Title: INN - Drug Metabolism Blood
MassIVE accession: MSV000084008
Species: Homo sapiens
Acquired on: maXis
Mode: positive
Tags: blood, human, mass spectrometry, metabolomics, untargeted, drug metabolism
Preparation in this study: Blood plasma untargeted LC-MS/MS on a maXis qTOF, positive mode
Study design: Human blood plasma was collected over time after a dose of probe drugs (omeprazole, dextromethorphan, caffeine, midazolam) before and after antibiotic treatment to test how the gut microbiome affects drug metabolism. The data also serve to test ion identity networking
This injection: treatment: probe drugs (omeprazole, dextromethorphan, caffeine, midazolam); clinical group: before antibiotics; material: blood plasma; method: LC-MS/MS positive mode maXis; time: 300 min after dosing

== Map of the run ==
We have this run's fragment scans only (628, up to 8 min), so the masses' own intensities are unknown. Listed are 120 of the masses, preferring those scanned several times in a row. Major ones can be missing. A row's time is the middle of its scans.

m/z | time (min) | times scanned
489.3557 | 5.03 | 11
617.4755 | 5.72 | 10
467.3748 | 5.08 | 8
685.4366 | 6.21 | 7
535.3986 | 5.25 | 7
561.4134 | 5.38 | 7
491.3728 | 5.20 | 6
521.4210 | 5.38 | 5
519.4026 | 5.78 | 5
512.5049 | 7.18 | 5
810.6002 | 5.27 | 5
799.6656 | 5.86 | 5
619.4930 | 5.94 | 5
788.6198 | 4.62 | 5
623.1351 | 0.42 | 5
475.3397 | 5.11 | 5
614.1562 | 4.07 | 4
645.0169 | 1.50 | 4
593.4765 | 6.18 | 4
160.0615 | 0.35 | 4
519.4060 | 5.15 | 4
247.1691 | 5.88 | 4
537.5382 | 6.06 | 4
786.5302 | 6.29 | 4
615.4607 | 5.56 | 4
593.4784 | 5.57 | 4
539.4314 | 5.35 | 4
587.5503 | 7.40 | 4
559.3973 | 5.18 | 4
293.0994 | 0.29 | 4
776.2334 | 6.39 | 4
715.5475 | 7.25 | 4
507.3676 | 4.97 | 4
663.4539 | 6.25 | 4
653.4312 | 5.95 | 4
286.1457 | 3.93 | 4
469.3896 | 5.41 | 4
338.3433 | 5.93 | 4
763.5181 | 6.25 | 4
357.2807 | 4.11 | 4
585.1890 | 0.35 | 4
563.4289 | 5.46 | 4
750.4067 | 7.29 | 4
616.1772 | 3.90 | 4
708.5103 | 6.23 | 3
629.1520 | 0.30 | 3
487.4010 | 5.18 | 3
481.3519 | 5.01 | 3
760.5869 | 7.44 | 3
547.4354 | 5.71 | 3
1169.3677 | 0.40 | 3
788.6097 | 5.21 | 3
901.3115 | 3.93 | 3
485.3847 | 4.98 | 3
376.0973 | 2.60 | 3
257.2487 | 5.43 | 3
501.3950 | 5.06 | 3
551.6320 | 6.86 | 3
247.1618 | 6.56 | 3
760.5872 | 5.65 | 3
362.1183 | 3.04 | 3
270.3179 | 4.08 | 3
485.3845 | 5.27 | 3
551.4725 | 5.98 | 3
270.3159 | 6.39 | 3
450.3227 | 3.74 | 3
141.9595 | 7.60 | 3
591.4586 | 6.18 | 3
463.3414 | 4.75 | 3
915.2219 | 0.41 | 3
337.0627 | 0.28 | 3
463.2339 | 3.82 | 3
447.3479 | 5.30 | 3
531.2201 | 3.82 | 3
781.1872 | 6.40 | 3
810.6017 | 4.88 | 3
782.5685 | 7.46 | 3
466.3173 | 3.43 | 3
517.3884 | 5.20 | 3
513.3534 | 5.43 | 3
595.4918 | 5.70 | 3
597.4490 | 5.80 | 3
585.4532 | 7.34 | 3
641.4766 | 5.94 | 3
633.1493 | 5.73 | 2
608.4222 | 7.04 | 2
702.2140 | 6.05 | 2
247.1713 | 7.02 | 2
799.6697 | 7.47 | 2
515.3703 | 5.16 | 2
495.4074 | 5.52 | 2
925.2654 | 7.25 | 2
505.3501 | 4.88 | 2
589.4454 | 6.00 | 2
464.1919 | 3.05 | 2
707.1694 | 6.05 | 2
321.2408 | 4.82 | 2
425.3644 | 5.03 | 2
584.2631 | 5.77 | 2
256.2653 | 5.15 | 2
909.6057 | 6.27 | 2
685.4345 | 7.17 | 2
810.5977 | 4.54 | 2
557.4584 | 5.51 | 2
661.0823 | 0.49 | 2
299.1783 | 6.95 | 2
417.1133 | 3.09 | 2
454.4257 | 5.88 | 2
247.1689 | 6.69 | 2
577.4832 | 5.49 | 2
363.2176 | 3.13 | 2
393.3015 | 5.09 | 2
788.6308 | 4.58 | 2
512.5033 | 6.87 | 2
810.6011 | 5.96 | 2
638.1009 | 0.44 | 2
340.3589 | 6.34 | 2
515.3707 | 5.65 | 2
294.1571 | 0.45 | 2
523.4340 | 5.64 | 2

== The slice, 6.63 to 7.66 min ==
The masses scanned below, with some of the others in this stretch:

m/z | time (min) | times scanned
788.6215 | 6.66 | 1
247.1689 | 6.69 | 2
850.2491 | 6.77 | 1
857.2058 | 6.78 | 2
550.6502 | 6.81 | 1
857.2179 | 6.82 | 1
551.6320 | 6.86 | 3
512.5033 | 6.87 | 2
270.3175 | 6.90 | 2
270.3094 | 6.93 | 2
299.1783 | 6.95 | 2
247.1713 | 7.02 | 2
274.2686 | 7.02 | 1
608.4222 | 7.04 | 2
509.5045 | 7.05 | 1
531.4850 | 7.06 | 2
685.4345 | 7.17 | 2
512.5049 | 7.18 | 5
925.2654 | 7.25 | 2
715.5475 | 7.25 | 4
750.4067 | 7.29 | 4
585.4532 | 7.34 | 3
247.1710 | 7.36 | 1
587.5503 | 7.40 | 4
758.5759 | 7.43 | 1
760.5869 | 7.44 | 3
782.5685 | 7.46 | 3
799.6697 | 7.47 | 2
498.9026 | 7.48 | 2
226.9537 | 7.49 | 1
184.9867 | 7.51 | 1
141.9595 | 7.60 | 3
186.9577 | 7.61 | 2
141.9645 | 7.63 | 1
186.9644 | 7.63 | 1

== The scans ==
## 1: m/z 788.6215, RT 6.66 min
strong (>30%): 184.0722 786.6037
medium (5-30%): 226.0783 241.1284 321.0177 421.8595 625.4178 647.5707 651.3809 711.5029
Best ion formula, uncertain: C44H87NO8P+.
Peak formulas, by exact mass: 647.5707 C38H80O5P+ (loss of C6H7NO3); 184.0722 C5H15NO4P+

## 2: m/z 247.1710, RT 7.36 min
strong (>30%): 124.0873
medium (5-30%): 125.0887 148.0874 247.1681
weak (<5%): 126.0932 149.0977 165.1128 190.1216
Best ion formula, uncertain: C16H23O2+. A better scan would help confirm this.

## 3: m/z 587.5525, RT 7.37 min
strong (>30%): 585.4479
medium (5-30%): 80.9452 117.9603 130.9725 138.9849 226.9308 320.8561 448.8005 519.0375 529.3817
Composition C36H72N2NaO2+; not identified further. Another ion of the same compound would help confirm this.

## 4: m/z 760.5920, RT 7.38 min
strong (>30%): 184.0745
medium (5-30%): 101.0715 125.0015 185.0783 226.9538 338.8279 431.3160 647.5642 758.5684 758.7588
Probably PC 34:1, C42H82NO8P, as [M+H]+.
Peak formulas, by exact mass: 647.5642 C41H75O5+; 125.0015 C2H6O4P+

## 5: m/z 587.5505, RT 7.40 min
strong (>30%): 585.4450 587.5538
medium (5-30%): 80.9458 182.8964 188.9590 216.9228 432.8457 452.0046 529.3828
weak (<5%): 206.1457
Composition C36H72N2NaO2+; not identified further. Another ion of the same compound would help confirm this.

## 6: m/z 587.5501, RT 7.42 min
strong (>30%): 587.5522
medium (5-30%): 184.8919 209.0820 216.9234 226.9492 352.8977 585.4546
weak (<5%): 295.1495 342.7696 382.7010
Composition C36H72N2NaO2+; not identified further. Another ion of the same compound would help confirm this.

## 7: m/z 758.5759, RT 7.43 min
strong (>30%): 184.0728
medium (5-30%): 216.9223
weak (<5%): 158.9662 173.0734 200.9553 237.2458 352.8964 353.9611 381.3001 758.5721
Tentatively the lipid PC 34:2 (C42H80NO8P, [M+H]+).
Peak formulas, by exact mass: 758.5721 C42H81NO8P+ precursor; 184.0728 C5H15NO4P+

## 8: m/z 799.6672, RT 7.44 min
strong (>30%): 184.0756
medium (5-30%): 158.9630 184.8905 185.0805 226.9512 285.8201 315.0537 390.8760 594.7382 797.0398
Probably SM 41:2;O2, C46H91N2O6P, as [M+H]+.
Peak formulas, by exact mass: 184.0756 C12H10NO+

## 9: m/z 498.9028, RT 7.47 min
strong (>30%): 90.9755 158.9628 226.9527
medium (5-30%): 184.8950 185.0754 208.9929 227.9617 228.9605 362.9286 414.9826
Likely salt cluster ion.

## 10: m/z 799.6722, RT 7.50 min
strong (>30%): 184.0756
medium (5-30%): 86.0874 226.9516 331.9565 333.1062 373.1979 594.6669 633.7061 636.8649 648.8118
Probably SM 41:2;O2, C46H91N2O6P, as [M+H]+.
Peak formulas, by exact mass: 633.7061 C43H89N2+ (loss of C3H3O6P); 184.0756 C12H10NO+

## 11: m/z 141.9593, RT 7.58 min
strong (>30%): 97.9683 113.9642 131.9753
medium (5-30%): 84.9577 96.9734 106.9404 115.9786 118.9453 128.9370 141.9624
Likely inorganic or metal-containing ion.

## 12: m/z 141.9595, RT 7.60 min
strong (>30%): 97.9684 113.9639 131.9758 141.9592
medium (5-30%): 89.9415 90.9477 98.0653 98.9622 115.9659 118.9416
Likely inorganic or metal-containing ion.

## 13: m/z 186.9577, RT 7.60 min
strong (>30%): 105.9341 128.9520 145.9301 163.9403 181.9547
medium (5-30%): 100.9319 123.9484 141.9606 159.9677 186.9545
Likely inorganic or metal-containing ion.

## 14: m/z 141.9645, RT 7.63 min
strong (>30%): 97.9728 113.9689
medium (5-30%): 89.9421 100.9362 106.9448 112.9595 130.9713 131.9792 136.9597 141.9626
Likely inorganic or metal-containing ion.

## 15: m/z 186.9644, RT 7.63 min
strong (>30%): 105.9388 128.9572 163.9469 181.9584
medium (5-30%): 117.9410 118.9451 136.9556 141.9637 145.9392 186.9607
Likely inorganic or metal-containing ion.

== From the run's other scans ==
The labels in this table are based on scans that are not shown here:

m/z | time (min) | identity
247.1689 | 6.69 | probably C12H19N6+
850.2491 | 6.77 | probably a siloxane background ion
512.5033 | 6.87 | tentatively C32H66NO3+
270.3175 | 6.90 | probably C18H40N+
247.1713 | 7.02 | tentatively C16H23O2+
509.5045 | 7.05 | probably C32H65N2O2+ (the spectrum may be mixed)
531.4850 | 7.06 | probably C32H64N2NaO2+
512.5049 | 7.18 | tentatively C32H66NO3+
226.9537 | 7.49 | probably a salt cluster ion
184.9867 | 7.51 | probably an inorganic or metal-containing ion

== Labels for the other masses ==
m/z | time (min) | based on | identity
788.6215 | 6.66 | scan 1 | tentatively C44H87NO8P+
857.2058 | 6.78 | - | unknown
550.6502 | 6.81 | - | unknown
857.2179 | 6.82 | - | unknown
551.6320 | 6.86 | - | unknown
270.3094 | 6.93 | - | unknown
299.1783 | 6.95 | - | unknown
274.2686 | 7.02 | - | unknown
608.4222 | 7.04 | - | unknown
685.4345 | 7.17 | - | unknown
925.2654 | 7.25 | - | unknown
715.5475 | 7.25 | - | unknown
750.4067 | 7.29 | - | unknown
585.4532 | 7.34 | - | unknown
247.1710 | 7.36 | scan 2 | tentatively C16H23O2+
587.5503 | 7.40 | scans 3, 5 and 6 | probably C36H72N2NaO2+
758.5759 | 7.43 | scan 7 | tentatively PC 34:2, C42H80NO8P [M+H]+
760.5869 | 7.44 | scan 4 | likely PC 34:1, C42H82NO8P [M+H]+
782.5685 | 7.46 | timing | probably [M+Na]+ of the molecule that gives 760.5869 (likely PC 34:1)
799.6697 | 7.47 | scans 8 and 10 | likely SM 41:2;O2, C46H91N2O6P [M+H]+
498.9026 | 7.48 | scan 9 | probably a salt cluster ion
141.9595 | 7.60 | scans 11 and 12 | probably an inorganic or metal-containing ion
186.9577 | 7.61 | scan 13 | probably an inorganic or metal-containing ion
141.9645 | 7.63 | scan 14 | probably an inorganic or metal-containing ion
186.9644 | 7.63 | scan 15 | probably an inorganic or metal-containing ion

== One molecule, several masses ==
- At 7.44 min, 2 masses probably come from one molecule, likely PC 34:1 (C42H82NO8P): 760.5869 [M+H]+ and 782.5685 [M+Na]+.